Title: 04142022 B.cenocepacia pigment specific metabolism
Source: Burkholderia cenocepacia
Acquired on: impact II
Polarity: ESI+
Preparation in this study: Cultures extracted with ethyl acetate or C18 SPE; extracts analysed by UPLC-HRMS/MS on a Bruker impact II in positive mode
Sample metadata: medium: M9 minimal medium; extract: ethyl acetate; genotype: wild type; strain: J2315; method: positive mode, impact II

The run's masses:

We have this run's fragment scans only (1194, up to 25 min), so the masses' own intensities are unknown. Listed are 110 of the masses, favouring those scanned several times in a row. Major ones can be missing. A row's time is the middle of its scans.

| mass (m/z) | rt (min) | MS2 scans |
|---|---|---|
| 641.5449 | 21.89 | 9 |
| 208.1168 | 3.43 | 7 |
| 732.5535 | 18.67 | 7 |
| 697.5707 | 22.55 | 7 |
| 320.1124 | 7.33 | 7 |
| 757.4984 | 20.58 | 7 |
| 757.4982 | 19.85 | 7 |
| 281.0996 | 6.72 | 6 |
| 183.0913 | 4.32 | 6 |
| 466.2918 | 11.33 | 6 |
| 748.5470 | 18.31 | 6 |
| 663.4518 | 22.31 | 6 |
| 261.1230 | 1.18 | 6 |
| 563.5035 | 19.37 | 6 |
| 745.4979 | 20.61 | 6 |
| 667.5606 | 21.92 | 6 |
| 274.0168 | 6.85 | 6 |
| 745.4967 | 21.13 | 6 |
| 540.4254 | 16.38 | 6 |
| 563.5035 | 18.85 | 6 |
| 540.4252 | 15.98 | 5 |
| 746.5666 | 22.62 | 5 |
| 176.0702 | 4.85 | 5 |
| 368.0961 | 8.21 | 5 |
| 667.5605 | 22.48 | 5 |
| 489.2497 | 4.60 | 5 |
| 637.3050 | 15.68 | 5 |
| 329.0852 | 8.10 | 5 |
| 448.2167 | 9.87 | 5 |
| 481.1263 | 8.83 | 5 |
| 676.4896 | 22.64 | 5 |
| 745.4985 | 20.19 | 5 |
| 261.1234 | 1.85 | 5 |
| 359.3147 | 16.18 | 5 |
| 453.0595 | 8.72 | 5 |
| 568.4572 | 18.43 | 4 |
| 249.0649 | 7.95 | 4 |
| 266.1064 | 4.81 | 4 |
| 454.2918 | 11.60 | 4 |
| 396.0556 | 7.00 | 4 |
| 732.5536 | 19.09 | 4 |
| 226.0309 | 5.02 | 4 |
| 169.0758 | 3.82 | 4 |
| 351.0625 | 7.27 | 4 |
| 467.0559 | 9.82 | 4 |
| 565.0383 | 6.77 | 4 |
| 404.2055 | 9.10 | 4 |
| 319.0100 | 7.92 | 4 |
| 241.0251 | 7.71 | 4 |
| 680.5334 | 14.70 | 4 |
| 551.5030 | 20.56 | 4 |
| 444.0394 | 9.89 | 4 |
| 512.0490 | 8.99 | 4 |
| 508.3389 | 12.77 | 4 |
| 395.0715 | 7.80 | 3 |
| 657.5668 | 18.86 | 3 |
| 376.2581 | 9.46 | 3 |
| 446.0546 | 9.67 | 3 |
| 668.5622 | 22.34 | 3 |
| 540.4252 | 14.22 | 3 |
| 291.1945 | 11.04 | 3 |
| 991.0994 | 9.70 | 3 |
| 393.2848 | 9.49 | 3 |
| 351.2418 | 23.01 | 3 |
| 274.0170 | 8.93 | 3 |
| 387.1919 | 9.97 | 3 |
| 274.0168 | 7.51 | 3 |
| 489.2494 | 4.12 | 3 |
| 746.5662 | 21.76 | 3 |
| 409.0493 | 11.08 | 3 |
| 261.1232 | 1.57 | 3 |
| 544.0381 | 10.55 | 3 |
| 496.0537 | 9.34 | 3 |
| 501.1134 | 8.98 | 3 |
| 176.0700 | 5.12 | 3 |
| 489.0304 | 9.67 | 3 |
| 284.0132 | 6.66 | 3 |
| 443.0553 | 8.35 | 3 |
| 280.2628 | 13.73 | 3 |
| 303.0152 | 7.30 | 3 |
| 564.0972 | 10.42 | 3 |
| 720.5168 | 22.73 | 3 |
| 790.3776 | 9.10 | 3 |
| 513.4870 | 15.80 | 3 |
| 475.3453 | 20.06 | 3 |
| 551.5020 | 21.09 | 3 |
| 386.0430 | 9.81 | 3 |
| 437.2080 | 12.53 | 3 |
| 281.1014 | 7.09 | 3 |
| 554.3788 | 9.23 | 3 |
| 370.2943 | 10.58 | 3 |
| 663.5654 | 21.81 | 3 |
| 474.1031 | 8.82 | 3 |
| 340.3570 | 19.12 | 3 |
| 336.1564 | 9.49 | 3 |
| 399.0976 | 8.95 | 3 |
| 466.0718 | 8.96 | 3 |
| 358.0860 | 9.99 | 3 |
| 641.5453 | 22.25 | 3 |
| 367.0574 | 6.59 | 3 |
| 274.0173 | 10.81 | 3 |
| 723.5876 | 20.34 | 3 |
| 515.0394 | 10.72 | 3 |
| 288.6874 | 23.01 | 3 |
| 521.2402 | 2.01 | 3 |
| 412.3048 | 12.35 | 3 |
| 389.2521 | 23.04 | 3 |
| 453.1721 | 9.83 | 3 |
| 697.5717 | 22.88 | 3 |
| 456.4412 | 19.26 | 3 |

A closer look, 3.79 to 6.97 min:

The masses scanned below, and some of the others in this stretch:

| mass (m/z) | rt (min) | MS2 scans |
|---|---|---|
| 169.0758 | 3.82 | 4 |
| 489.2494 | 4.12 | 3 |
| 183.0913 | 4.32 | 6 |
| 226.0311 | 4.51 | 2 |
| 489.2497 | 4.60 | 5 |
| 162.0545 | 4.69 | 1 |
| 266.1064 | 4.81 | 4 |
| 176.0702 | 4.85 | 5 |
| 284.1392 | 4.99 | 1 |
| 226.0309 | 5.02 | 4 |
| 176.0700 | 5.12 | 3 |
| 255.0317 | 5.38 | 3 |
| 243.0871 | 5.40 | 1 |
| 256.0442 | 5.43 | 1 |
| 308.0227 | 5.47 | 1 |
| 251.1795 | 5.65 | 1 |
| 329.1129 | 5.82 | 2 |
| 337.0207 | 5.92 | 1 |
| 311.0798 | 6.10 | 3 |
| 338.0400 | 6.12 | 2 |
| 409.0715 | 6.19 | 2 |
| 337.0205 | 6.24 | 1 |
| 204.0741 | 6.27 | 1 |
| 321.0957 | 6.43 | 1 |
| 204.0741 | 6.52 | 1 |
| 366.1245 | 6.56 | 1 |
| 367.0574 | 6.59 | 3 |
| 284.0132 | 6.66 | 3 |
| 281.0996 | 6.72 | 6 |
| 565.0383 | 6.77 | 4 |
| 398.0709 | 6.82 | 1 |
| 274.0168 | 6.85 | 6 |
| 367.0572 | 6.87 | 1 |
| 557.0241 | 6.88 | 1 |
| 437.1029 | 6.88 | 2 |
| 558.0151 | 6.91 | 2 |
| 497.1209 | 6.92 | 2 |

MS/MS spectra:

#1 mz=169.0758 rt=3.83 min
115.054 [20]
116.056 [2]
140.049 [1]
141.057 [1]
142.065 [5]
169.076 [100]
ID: [M+H]+, C11H8N2, c1ccc2c(c1)[nH]c1cnccc12, Norharman [level 2] The spectrum does not separate it from Carboline (c1ccc2c(c1)[nH]c1ncccc12). (Organoheterocyclic compounds / Indoles and derivatives).
Peak formulas, by exact mass:
- 115.054 C9H7+
- 140.049 C10H6N+
- 142.065 C10H8N+
- 169.076 precursor

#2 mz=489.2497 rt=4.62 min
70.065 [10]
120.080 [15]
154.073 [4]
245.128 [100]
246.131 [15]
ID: Composition C28H33N4O4+; not identified further. Class: Carboxylic acids and derivatives.
Peak formulas, by exact mass:
- 70.065 C4H8N+
- 120.080 C8H10N+
- 245.128 C14H17N2O2+

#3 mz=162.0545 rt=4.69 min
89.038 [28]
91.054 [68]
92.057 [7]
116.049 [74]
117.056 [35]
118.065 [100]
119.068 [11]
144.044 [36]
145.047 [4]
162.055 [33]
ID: [M+H]+, C9H7NO2, O=C(O)c1c[nH]c2ccccc12, Indole-3-carboxylic acid [level 2]. Class: Organoheterocyclic compounds > Indoles and derivatives.
Peak formulas, by exact mass:
- 89.038 C7H5+
- 91.054 C7H7+
- 116.049 C8H6N+
- 117.056 C8H7N+•
- 118.065 C8H8N+
- 144.044 C9H6NO+
- 162.055 precursor

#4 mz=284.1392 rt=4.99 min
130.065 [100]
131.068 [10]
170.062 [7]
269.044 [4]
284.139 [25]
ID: cyclo(L-Trp-L-Pro), O=C1NC(Cc2c[nH]c3ccccc23)C(=O)N2CCCC12 or a close isomer (C16H17N3O2, [M+H]+). Class: Carboxylic acids and derivatives.
Peak formulas, by exact mass:
- 130.065 C9H8N+
- 284.139 precursor

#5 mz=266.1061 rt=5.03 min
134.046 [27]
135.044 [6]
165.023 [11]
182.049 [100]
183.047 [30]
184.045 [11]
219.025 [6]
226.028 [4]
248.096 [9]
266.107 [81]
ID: [M+H]+ of C11H15N5OS, probably CSc1nc(NCC=C(C)CO)c2[nH]cnc2n1. Class: Imidazopyrimidines.
Peak formulas, by exact mass:
- 134.046 C5H4N5+
- 165.023 C6H5N4S+ from *c1nc(SC)nc2nc[nH]c12
- 182.049 C6H8N5S+ from *Nc1nc(SC)nc2nc[nH]c12
- 248.096 C11H14N5S+
- 266.107 precursor
Ranked candidates for C11H15N5OS [M+H]+:
- CSc1nc(NCC=C(C)CO)c2[nH]cnc2n1: 0.73
- not listed: 0.27

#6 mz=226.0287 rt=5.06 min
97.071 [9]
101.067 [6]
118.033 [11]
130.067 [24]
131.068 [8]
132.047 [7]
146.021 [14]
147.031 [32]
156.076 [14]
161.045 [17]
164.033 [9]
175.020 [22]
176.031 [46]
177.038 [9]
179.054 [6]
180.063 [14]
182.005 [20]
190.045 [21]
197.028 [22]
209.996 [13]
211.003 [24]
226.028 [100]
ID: Reads as calcium adduct ion (CaC9H13NOCl+).

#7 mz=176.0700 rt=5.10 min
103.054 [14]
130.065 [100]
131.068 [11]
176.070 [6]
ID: [M+H]+ of C10H9NO2, probably Indole-3-acetic acid, O=C(O)Cc1c[nH]c2ccccc12. Class: Indoles and derivatives.
Peak formulas, by exact mass:
- 103.054 C8H7+
- 130.065 C9H8N+ indolylmethyl (quinolinium)
- 176.070 precursor
Ranked candidates for C10H9NO2 [M+H]+:
- Indole-3-acetic acid, O=C(O)Cc1c[nH]c2ccccc12: 0.71
- not listed: 0.29

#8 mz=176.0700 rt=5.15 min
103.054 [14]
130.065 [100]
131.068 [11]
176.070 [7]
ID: [M+H]+ of C10H9NO2, probably Indole-3-acetic acid, O=C(O)Cc1c[nH]c2ccccc12. Class: Indoles and derivatives.
Peak formulas, by exact mass:
- 103.054 C8H7+
- 130.065 C9H8N+ indolylmethyl (quinolinium)
- 176.070 precursor
Ranked candidates for C10H9NO2 [M+H]+:
- Indole-3-acetic acid, O=C(O)Cc1c[nH]c2ccccc12: 0.71
- not listed: 0.29

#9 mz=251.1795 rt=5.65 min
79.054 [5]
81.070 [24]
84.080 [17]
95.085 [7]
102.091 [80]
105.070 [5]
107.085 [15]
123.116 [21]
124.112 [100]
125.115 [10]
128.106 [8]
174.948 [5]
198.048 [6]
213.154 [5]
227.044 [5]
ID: Small ions: 107.085 C8H11+, 95.085 C7H11+, 81.070 C6H9+. No confident formula. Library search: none.

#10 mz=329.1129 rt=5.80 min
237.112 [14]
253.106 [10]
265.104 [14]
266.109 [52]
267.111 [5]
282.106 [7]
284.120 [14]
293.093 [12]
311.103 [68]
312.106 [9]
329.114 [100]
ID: Mass differences fit H2O to 311.103, 2 H2O to 293.093. No confident formula. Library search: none.

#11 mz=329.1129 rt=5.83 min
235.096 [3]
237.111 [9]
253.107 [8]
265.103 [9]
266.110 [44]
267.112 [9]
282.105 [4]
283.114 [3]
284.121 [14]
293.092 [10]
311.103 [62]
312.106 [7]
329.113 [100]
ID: Mass differences fit H2O to 311.103, 2 H2O to 293.092. No confident formula. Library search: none.

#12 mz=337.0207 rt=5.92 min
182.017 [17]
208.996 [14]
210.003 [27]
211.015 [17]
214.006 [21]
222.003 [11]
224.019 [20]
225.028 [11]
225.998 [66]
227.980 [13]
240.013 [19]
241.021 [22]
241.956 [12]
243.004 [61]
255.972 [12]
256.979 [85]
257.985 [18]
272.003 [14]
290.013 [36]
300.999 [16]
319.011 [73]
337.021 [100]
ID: Mass differences fit H2O to 319.011, 2 H2O to 300.999. No confident formula. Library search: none.

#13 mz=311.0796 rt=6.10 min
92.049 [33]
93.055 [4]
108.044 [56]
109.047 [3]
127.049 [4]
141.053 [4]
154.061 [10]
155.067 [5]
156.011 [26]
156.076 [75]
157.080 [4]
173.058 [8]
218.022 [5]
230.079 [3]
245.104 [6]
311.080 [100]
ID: [M+H]+ of C12H14N4O4S, probably Sulfadimethoxine, COc1cc(NS(=O)(=O)c2ccc(N)cc2)nc(OC)n1. Class: Benzene and substituted derivatives.
Peak formulas, by exact mass:
- 92.049 C6H6N+ from *c1ccc(N)cc1
- 108.044 C6H6NO+
- 154.061 C6H8N3O2+ from *Nc1cc(OC)nc(OC)n1
- 156.011 C6H6NO2S+ from *S(=O)(=O)c1ccc(N)cc1
- 156.076 C6H10N3O2+ from *Nc1cc(OC)nc(OC)n1
- 173.058 C9H7N3O+•
- 218.022 C6H8N3O4S+ from *S(=O)(=O)Nc1cc(OC)nc(OC)n1
- 245.104 C12H13N4O2+
- 311.080 precursor
Ranked candidates for C12H14N4O4S [M+H]+:
- Sulfadimethoxine, COc1cc(NS(=O)(=O)c2ccc(N)cc2)nc(OC)n1: 0.78
- sulphamoprine, COc1cc(OC)nc(NS(=O)(=O)c2ccc(N)cc2)n1: 0.09
- Sulfadoxine, COc1ncnc(NS(=O)(=O)c2ccc(N)cc2)c1OC: 0.05
- not listed: 0.08

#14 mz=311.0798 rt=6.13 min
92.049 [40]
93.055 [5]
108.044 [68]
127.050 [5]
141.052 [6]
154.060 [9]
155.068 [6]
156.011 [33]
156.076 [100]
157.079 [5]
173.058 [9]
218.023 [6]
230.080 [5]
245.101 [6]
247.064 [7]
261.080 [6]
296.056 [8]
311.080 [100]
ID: Sulfadimethoxine, C12H14N4O4S, [M+H]+, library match (level 2). SMILES COc1cc(NS(=O)(=O)c2ccc(N)cc2)nc(OC)n1 Ambiguous: Sulfadoxine (COc1ncnc(NS(=O)(=O)c2ccc(N)cc2)c1OC) fits too. Belongs to Benzene and substituted derivatives.
Peak formulas, by exact mass:
- 92.049 C6H6N+
- 93.055 C3H9O3+
- 108.044 C6H6NO+
- 127.050 C5H7N2O2+
- 154.060 C6H8N3O2+
- 156.011 C6H6NO2S+
- 156.076 C6H10N3O2+
- 218.023 C6H8N3O4S+
- 311.080 precursor

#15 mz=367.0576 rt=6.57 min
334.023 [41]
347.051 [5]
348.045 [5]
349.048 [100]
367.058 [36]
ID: Tentative composition C15H16Cl2F3N2O+.
Peak formulas, by exact mass:
- 334.023 C14H11Cl2F3N2+•
- 347.051 C15H15Cl2F2N2O+
- 349.048 C15H14Cl2F3N2+
- 367.058 precursor

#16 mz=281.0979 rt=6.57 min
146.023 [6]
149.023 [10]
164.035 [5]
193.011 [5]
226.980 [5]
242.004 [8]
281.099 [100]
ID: Tentative composition C12H18NaO6+. This scan alone may not settle the call.

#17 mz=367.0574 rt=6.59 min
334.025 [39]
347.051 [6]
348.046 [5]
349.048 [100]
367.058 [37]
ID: Tentative composition C15H16Cl2F3N2O+.
Peak formulas, by exact mass:
- 334.025 C14H11Cl2F3N2+•
- 347.051 C15H15Cl2F2N2O+
- 349.048 C15H14Cl2F3N2+
- 367.058 precursor

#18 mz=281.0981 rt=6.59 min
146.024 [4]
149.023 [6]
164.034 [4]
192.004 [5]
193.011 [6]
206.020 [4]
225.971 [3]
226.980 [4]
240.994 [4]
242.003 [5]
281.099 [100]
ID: Tentative composition C12H18NaO6+. This scan alone may not settle the call.

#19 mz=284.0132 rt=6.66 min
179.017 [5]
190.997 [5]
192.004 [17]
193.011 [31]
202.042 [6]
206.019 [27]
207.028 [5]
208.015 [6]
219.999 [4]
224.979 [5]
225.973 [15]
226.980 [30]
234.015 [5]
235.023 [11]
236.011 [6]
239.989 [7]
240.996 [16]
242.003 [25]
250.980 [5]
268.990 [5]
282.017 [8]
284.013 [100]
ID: Mass differences fit C2H2O to 242.003, CH4S to 236.011. Formula candidates: C9H6N3O8+, score 0.10. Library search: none.

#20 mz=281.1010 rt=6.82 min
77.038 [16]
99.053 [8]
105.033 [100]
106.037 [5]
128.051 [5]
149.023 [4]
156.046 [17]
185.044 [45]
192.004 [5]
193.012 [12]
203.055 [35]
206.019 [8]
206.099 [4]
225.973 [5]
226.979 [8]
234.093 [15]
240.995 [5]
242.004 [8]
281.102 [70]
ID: Mass differences fit C6H6 to 203.055. Formula candidates: C14H17O6+, score 0.90. The first would be C14H16O6 as [M+H]+. Under C14H17O6+: peaks explained: 203.055 C8H11O6+, 193.012 C9H5O5+, 185.044 C8H9O5+, 149.023 C8H5O3+, 105.033 C7H5O+, 77.038 C6H5+. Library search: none.

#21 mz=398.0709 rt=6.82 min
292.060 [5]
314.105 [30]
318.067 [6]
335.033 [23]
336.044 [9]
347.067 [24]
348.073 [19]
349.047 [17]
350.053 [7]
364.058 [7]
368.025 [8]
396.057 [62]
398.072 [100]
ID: Formula candidates: C17H15ClF2N3O4+, score 0.09. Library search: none.

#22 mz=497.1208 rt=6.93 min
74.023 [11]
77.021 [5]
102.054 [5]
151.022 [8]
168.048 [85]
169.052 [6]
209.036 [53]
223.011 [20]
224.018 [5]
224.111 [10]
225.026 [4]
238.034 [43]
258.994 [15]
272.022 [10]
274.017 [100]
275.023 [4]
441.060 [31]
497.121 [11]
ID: Mass differences fit C4H8 to 441.060. Small ions: 74.023 C2H4NO2+. No confident formula. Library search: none.

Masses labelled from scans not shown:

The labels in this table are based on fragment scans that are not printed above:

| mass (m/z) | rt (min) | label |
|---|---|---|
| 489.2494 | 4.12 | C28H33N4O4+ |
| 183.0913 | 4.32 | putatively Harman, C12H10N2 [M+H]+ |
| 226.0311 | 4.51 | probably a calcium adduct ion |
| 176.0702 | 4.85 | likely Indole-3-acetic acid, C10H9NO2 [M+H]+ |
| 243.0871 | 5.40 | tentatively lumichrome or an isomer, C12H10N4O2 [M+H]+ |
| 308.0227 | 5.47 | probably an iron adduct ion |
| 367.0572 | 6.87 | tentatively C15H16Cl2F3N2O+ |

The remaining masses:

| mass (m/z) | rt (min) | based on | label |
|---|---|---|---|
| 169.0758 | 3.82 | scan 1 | putatively Norharman or an isomer, C11H8N2 [M+H]+ |
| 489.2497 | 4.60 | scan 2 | C28H33N4O4+ |
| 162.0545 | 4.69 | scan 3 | putatively Indole-3-carboxylic acid, C9H7NO2 [M+H]+ |
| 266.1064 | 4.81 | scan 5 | likely CSc1nc(NCC=C(C)CO)c2[nH]cnc2n1, C11H15N5OS [M+H]+ |
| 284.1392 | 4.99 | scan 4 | cyclo(L-Trp-L-Pro) or an isomer, C16H17N3O2 [M+H]+ |
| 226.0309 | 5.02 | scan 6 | probably a calcium adduct ion |
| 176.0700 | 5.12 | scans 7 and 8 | likely Indole-3-acetic acid, C10H9NO2 [M+H]+ |
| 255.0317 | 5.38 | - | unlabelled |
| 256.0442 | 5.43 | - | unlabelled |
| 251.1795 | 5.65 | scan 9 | unlabelled |
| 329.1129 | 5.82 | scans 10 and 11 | unlabelled |
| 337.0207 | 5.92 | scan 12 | unlabelled |
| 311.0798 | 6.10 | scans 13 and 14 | likely Sulfadimethoxine, C12H14N4O4S [M+H]+, often an added standard |
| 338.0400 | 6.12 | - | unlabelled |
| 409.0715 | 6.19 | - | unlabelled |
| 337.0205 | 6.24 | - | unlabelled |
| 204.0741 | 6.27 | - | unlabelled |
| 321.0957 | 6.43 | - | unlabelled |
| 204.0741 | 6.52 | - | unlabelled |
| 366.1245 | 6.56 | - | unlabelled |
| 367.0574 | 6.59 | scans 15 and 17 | tentatively C15H16Cl2F3N2O+ |
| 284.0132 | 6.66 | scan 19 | unlabelled |
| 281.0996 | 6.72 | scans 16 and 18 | tentatively C12H18NaO6+ |
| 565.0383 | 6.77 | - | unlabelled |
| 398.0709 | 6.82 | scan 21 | unlabelled |
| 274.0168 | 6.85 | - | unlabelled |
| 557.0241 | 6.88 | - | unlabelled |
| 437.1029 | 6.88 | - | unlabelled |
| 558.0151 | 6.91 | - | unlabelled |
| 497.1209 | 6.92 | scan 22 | unlabelled |